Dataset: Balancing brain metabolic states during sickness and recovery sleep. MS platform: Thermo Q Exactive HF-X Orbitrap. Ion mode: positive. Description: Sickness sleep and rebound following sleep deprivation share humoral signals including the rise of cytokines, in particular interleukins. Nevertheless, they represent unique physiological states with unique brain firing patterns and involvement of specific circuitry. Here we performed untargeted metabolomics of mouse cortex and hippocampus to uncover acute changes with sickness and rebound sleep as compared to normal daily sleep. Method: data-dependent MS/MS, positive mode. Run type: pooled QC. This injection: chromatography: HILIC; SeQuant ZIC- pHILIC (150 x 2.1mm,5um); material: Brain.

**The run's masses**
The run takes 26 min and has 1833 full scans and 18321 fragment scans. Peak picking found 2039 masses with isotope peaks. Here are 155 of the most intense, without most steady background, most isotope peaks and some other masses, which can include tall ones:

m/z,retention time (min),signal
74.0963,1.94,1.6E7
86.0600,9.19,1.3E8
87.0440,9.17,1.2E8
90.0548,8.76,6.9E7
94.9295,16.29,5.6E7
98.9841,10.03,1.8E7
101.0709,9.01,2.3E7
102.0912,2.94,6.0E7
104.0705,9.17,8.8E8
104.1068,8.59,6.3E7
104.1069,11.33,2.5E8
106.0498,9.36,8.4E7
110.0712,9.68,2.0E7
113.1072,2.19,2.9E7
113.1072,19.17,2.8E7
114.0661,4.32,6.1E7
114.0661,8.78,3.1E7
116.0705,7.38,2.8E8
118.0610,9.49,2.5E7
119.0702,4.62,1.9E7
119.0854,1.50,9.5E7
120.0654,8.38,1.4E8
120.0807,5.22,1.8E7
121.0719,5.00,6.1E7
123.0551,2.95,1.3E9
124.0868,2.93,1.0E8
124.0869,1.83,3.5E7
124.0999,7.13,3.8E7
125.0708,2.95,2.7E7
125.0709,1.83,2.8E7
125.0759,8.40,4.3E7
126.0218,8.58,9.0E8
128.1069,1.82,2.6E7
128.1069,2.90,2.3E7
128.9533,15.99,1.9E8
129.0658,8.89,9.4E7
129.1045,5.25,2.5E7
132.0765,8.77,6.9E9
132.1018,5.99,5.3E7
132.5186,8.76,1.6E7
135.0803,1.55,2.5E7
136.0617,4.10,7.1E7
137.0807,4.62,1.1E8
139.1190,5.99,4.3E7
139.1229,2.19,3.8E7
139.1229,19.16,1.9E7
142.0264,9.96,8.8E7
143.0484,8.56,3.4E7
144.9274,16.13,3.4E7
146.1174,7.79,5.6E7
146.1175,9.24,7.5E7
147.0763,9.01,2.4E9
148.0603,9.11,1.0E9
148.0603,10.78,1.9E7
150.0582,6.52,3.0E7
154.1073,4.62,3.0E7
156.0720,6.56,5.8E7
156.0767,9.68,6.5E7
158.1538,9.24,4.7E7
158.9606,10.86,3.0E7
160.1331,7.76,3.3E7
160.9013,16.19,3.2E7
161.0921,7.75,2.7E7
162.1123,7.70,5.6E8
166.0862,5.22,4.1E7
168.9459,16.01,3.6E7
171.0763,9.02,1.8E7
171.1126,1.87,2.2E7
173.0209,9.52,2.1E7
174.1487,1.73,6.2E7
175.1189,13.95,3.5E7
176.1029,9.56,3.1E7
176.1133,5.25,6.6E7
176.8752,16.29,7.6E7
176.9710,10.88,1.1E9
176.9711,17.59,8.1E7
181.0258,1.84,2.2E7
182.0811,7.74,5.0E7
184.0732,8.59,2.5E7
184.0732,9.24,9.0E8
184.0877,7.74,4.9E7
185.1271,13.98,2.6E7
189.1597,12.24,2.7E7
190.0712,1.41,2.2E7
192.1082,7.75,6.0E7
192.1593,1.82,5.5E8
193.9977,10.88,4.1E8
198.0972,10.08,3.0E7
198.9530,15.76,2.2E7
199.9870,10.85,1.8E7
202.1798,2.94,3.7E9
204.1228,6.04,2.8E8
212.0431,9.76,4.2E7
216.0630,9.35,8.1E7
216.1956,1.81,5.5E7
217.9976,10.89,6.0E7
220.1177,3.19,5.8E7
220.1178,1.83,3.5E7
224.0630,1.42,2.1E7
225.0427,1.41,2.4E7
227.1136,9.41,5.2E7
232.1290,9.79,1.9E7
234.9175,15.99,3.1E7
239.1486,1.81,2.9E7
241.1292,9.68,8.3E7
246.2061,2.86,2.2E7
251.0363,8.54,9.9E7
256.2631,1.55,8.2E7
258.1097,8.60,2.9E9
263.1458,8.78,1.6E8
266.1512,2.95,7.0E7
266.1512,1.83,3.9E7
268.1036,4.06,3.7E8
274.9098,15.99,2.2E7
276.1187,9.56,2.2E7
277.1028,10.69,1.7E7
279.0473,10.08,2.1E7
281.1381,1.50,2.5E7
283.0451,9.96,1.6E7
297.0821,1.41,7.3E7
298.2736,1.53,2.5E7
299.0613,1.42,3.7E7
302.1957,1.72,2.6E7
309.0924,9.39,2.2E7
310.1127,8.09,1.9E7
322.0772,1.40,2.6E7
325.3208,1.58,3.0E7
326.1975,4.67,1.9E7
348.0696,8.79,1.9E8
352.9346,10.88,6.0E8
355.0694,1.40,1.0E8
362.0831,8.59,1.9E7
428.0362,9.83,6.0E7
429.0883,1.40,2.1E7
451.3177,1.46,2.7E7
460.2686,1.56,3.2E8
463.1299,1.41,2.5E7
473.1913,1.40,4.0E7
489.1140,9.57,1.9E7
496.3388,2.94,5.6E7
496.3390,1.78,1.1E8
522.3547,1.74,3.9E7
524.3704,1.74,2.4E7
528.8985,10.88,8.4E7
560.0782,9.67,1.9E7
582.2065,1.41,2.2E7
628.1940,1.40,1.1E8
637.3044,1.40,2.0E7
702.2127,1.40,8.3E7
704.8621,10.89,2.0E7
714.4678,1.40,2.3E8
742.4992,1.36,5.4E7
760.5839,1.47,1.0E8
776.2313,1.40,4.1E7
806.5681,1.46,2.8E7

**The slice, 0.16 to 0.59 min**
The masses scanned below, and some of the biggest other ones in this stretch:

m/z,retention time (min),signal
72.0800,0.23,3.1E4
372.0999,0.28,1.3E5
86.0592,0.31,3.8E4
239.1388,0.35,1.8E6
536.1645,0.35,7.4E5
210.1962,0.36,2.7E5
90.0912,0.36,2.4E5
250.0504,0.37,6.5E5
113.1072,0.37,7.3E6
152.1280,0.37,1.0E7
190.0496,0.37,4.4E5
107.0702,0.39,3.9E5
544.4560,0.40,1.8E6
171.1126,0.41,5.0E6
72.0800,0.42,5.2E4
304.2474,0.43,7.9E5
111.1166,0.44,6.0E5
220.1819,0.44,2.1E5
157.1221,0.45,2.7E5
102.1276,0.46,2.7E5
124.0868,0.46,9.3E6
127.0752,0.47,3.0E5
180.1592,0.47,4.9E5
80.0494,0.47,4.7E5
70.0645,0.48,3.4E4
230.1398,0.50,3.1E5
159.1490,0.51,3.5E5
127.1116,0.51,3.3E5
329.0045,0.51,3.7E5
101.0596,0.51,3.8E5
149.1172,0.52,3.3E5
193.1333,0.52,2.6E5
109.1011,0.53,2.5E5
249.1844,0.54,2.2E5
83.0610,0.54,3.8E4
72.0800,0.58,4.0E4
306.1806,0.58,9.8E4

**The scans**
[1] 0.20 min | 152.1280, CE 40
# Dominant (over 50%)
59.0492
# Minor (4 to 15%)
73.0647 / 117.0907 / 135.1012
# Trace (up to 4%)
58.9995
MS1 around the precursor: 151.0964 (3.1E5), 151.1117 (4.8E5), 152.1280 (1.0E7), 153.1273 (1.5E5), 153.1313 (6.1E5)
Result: Ion C6H18NO3+, likely [M+NH4]+ of C6H14O3; structure open. Class: Organooxygen compounds.
Annotated peaks: 135.1012: C6H15O3+; 117.0907: C6H13O2+; 73.0647: C4H9O+; 59.0492: C3H7O+

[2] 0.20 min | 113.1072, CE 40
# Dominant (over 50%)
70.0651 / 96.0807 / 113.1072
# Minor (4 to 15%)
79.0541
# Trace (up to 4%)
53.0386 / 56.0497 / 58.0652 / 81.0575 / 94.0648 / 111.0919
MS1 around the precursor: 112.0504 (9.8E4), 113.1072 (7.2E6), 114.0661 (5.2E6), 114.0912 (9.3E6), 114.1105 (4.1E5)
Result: The ion is C6H13N2+.
Annotated peaks: 113.1072: C6H13N2+ precursor; 96.0807: C6H10N+; 70.0651: C4H8N+

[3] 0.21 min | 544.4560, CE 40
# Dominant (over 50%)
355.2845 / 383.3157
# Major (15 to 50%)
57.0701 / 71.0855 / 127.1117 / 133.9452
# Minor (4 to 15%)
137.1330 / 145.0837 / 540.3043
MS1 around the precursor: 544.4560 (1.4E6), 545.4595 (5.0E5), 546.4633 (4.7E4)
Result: Ion C31H62NO6+, likely [M+NH4]+ of C31H58O6; structure open. Class: Glycerolipids.
Annotated peaks: 383.3157: C23H43O4+; 355.2845: C21H39O4+; 137.1330: C10H17+; 127.1117: C8H15O+; 71.0855: C5H11+; 57.0701: C4H9+

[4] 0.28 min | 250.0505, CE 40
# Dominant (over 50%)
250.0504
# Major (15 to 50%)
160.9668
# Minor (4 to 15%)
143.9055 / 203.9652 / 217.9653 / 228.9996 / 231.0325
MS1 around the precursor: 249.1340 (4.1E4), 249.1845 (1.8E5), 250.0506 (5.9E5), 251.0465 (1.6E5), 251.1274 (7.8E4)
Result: Reads as inorganic or metal-containing ion.

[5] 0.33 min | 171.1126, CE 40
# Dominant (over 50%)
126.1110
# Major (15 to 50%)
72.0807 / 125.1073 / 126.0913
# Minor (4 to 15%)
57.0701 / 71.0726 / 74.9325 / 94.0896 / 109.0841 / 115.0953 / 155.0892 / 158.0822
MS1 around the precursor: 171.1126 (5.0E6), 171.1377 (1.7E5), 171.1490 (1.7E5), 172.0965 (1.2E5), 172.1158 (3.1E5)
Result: Ion C8H15N2O2+, likely [M+H]+ of C8H14N2O2; structure open. Some main peaks are unassigned, so the spectrum may be mixed.

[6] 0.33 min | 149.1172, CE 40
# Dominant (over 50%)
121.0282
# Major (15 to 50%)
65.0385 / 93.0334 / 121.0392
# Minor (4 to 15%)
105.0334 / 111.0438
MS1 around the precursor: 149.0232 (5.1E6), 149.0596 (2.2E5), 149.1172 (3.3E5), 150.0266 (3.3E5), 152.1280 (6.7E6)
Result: Best ion formula, uncertain: C7H17O3+. The spectrum may be mixed.

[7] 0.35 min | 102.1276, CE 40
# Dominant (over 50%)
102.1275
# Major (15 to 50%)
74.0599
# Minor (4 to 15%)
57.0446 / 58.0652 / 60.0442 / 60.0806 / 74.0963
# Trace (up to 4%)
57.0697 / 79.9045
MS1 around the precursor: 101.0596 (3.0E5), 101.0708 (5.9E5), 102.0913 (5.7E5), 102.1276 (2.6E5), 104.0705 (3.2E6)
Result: The ion is C6H16N+. May be an in-source fragment. The spectrum may be mixed.

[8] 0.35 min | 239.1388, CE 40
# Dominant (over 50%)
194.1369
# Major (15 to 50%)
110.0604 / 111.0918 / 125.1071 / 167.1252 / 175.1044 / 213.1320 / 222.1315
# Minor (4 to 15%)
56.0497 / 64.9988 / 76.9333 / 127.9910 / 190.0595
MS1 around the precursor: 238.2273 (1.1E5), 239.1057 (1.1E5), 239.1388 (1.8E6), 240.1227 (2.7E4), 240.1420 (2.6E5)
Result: Small ions: 125.1071 C7H13N2+, 111.0918 C6H11N2+, 110.0604 C6H8NO+, 56.0497 C3H6N+.

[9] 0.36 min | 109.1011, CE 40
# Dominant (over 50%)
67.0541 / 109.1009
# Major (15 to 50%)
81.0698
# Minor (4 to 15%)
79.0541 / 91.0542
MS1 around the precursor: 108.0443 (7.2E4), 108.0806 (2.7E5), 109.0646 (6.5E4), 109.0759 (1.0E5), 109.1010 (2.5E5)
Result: The ion is C8H13+.
Annotated peaks: 109.1009: C8H13+ precursor; 81.0698: C6H9+; 79.0541: C6H7+; 67.0541: C5H7+

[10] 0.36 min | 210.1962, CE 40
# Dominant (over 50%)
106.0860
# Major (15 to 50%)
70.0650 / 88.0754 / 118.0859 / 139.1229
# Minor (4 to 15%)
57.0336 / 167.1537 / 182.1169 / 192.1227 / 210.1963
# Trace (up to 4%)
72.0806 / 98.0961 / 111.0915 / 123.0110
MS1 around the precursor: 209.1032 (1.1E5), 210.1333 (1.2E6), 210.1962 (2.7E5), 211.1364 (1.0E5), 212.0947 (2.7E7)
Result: The ion is C12H24N3+. This ion alone may not settle the call. Some main peaks are unassigned, so the spectrum may be mixed. The spectrum may be mixed.

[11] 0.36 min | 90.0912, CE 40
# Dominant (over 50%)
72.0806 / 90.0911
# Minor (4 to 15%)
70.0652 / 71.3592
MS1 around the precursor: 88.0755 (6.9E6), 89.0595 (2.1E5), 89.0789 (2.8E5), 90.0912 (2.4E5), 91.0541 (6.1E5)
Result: [M+H]+ of C4H11NO; a weak lead is Dimethylethanolamine, CN(C)CCO or something close to it. Class: Organonitrogen compounds.
Annotated peaks: 90.0911: C4H12NO+ precursor; 72.0806: C4H10N+
Ranked candidates for C4H11NO [M+H]+: 0.45 Dimethylethanolamine, CN(C)CCO; 0.55 something else

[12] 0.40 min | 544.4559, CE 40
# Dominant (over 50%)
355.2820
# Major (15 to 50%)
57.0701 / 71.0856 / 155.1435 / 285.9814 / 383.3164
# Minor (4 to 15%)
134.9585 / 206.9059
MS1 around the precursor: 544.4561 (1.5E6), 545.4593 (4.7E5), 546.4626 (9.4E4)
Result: The ion is C31H62NO6+. A better scan would help confirm this.

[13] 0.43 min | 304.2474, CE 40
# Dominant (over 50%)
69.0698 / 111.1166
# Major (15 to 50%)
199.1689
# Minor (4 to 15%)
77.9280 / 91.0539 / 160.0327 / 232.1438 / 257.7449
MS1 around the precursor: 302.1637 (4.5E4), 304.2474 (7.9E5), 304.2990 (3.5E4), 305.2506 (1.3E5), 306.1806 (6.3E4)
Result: Likely 2,2,4-Trimethyl-1,3-pentadienol diisobutyrate, CC(C)C(=O)OCC(C)(C)C(OC(=O)C(C)C)C(C)C or a close isomer (C16H30O4, [M+NH4]+). Class: Carboxylic acids and derivatives.
Annotated peaks: 199.1689: C12H23O2+; 111.1166: C8H15+; 91.0539: C7H7+; 69.0698: C5H9+
Ranked candidates for C16H30O4 [M+NH4]+: 0.44 2,2,4-Trimethyl-1,3-pentadienol diisobutyrate, CC(C)C(=O)OCC(C)(C)C(OC(=O)C(C)C)C(C)C; 0.56 something else

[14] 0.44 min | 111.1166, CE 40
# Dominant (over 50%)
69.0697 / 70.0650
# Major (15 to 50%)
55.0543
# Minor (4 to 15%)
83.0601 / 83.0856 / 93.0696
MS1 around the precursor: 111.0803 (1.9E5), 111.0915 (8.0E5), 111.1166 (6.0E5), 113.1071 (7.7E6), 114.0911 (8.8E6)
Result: Precursor loses C3H6 to 69.0697, C4H8 to 55.0543. Small ions: 83.0856 C6H11+, 69.0697 C5H9+, 55.0543 C4H7+. The spectrum may be mixed.

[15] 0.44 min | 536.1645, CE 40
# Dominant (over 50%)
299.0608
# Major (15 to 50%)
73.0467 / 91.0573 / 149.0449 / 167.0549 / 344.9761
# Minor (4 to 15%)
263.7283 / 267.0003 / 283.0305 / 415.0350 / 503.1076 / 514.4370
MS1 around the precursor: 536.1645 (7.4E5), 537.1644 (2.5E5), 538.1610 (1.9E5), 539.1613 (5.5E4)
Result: Reads as siloxane background ion.

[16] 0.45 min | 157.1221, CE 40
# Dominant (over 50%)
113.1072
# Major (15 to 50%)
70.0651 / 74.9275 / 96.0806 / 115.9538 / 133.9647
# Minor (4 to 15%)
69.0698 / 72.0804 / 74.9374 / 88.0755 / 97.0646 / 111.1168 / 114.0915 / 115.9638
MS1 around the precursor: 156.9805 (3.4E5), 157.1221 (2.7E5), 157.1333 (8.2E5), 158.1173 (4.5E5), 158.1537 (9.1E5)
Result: Small ions: 114.0915 C6H12NO+, 113.1072 C6H13N2+, 111.1168 C8H15+, 96.0806 C6H10N+, 88.0755 C4H10NO+, 69.0698 C5H9+. The spectrum may be mixed.

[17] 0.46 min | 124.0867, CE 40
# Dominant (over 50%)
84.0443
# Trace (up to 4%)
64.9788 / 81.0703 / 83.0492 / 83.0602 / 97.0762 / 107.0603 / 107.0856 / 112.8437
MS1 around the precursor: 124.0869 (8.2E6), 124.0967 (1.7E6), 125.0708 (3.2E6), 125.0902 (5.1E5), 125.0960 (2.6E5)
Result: Best ion formula, uncertain: C6H10N3+. Some main peaks are unassigned, so the spectrum may be mixed.

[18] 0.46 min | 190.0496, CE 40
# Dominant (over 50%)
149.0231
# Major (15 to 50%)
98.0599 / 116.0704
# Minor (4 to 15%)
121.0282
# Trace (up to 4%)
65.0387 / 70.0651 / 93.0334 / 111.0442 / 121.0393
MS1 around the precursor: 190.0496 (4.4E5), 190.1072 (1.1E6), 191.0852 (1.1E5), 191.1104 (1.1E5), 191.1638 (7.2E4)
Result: Best ion formula, uncertain: C10H8NO3+. The spectrum may be mixed.
Annotated peaks: 149.0231: C8H5O3+; 121.0282: C7H5O2+

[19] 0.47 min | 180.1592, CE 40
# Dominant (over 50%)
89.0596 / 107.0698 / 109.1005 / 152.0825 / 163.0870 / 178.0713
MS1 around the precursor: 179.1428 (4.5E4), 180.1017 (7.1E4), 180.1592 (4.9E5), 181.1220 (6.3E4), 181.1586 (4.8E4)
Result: Best ion formula, uncertain: C8H22NO3+.
Annotated peaks: 109.1005: C8H13+; 107.0698: C4H11O3+; 89.0596: C4H9O2+

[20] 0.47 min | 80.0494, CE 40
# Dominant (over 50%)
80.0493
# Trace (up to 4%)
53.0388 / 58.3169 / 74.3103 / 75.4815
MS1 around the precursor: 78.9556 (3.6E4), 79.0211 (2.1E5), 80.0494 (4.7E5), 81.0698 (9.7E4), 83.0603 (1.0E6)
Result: The ion is C5H6N+. A better scan would help confirm this.

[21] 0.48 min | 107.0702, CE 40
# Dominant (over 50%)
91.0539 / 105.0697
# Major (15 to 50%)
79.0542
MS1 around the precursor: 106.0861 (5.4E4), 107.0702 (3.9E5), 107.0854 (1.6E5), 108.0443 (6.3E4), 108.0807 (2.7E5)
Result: Ion C4H11O3+, likely [M+H]+ of C4H10O3; structure open. Some main peaks are unassigned, so the spectrum may be mixed.

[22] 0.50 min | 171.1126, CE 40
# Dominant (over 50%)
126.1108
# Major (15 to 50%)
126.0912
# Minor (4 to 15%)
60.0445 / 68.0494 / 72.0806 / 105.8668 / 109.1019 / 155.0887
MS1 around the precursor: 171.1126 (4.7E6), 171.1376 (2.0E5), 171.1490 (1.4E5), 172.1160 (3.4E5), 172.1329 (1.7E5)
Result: Ion C8H15N2O2+, likely [M+H]+ of C8H14N2O2; structure open. Some main peaks are unassigned, so the spectrum may be mixed.

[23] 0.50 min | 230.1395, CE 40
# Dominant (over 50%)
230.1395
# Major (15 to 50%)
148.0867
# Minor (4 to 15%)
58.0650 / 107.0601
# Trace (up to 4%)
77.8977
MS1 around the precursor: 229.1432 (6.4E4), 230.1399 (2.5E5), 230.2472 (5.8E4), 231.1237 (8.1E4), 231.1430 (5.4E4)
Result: Best ion formula, uncertain: C12H16N5+.
Annotated peaks: 230.1395: C12H16N5+ precursor; 148.0867: C8H10N3+; 107.0601: C6H7N2+; 58.0650: C3H8N+

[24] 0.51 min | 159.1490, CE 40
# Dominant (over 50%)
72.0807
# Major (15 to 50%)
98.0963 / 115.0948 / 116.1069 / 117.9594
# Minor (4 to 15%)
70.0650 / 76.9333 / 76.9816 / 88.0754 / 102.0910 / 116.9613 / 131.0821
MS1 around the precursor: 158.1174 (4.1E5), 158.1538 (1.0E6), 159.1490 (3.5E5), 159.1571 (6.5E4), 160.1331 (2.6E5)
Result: Ion C8H19N2O+, likely [M+H]+ of C8H18N2O; structure open. The spectrum may be mixed.
Annotated peaks: 116.1069: C6H14NO+; 102.0910: C5H12NO+; 98.0963: C6H12N+; 88.0754: C4H10NO+; 72.0807: C4H10N+; 70.0650: C4H8N+

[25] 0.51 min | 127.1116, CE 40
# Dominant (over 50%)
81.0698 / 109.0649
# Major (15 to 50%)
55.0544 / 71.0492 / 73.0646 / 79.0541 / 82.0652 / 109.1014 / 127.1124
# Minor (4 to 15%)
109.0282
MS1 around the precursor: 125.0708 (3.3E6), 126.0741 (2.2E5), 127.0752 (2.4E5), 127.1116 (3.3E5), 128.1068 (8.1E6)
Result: Ion C8H15O+, likely [M+H]+ of C8H14O; structure open. The spectrum may be mixed.
Annotated peaks: 127.1124: C8H15O+ precursor; 109.1014: C8H13+; 81.0698: C6H9+; 79.0541: C6H7+; 73.0646: C4H9O+; 71.0492: C4H7O+; 55.0544: C4H7+

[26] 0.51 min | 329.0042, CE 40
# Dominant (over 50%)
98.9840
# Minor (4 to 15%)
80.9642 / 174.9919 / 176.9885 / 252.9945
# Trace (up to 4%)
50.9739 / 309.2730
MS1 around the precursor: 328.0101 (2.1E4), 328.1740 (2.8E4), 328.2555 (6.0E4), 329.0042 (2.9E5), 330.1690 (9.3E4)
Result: Formula candidates: C6H11N4O8P2+, score 0.16.

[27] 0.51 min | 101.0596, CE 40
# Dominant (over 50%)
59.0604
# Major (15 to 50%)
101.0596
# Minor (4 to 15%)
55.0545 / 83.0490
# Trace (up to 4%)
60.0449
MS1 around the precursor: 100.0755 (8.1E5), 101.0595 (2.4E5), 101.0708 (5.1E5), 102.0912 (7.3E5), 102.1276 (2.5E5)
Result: The ion is C5H9O2+. A better scan would help confirm this. Some main peaks are unassigned, so the spectrum may be mixed. The spectrum may be mixed.

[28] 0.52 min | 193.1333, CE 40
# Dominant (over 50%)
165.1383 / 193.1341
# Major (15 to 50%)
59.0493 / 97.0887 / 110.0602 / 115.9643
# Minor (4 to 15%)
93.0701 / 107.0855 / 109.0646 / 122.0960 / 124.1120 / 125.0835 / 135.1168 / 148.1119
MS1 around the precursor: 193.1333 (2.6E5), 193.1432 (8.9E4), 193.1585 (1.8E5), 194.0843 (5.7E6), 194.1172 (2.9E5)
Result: The ion is C11H17N2O+.
Annotated peaks: 193.1341: C11H17N2O+ precursor; 165.1383: C10H17N2+; 148.1119: C10H14N+; 135.1168: C10H15+; 124.1120: C8H14N+; 122.0960: C8H12N+; 110.0602: C6H8NO+; 109.0646: C7H9O+; 107.0855: C8H11+; 93.0701: C7H9+; 59.0493: C3H7O+

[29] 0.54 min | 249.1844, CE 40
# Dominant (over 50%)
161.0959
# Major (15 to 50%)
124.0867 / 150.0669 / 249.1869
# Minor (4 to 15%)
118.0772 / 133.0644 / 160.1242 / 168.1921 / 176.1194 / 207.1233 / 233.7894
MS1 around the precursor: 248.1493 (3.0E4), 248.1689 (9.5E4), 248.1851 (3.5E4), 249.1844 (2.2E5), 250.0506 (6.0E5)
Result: Ion C16H25O2+, likely [M+H]+ of C16H24O2; structure open.
Annotated peaks: 249.1869: C16H25O2+ precursor; 176.1194: C12H16O+•; 161.0959: C11H13O+; 150.0669: C9H10O2+•; 133.0644: C9H9O+; 118.0772: C9H10+•

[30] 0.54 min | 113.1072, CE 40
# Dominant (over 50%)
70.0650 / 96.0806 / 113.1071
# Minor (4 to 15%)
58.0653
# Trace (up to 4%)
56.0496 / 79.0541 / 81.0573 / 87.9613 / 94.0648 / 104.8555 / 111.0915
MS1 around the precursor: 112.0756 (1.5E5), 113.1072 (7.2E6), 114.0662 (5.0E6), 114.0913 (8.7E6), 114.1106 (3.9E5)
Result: The ion is C6H13N2+.
Annotated peaks: 113.1071: C6H13N2+ precursor; 96.0806: C6H10N+; 70.0650: C4H8N+; 58.0653: C3H8N+

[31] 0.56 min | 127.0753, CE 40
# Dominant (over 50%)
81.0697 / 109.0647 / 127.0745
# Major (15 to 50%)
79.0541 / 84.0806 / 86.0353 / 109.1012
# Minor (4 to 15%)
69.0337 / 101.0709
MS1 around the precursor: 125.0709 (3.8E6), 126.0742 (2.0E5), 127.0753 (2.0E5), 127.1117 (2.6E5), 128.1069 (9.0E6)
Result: Precursor loses H2O to 109.0647, CH2O2 to 81.0697. Small ions: 109.0647 C7H9O+, 81.0697 C6H9+, 79.0541 C6H7+, 69.0337 C4H5O+. The spectrum may be mixed.

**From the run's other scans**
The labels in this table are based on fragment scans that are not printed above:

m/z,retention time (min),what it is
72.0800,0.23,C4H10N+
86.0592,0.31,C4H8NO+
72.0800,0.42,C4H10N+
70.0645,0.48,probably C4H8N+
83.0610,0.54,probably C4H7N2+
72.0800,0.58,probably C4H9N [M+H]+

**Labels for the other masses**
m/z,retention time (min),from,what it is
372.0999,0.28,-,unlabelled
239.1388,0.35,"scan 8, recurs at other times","unlabelled (perhaps background, or a peak's tail)"
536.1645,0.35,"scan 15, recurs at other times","probably a siloxane background ion (perhaps background, or a peak's tail)"
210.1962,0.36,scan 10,probably C12H24N3+ (the spectrum may be mixed)
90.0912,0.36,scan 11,"tentatively Dimethylethanolamine or an isomer, C4H11NO [M+H]+"
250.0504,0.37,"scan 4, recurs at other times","probably an inorganic or metal-containing ion (perhaps background, or a peak's tail)"
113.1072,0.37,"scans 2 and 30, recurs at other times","C6H13N2+ (perhaps background, or a peak's tail)"
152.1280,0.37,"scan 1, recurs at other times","probably C6H14O3 [M+NH4]+ (perhaps background, or a peak's tail)"
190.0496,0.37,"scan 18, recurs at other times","tentatively C10H8NO3+ (the spectrum may be mixed) (perhaps background, or a peak's tail)"
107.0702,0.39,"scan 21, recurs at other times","probably C4H10O3 [M+H]+ (the spectrum may be mixed) (perhaps background, or a peak's tail)"
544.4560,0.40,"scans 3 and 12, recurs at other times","probably C31H58O6 [M+NH4]+ (perhaps background, or a peak's tail)"
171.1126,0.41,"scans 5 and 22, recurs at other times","probably C8H14N2O2 [M+H]+ (the spectrum may be mixed) (perhaps background, or a peak's tail)"
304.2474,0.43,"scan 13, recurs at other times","likely 2,2,4-Trimethyl-1,3-pentadienol diisobutyrate or an isomer, C16H30O4 [M+NH4]+, usually a lab contaminant (perhaps background, or a peak's tail)"
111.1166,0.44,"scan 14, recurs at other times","unlabelled (perhaps background, or a peak's tail)"
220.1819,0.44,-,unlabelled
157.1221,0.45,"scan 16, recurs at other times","unlabelled (perhaps background, or a peak's tail)"
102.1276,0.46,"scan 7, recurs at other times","probably C6H16N+ (the spectrum may be mixed) (perhaps background, or a peak's tail)"
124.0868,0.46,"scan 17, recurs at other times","tentatively C6H10N3+ (the spectrum may be mixed) (perhaps background, or a peak's tail)"
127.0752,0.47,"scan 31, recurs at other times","unlabelled (perhaps background, or a peak's tail)"
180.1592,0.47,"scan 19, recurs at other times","tentatively C8H22NO3+ (perhaps background, or a peak's tail)"
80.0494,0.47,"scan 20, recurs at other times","probably C5H6N+ (perhaps background, or a peak's tail)"
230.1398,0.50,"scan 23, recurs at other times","tentatively C12H16N5+ (perhaps background, or a peak's tail)"
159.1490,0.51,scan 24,probably C8H18N2O [M+H]+ (the spectrum may be mixed)
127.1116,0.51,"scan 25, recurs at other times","probably C8H14O [M+H]+ (the spectrum may be mixed) (perhaps background, or a peak's tail)"
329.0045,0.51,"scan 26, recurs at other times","unlabelled (perhaps background, or a peak's tail)"
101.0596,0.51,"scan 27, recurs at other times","probably C5H9O2+ (the spectrum may be mixed) (perhaps background, or a peak's tail)"
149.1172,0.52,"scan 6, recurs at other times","tentatively C7H17O3+ (the spectrum may be mixed) (perhaps background, or a peak's tail)"
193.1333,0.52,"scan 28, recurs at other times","C11H17N2O+ (perhaps background, or a peak's tail)"
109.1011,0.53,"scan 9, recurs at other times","C8H13+ (perhaps background, or a peak's tail)"
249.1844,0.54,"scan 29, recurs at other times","probably C16H24O2 [M+H]+ (perhaps background, or a peak's tail)"
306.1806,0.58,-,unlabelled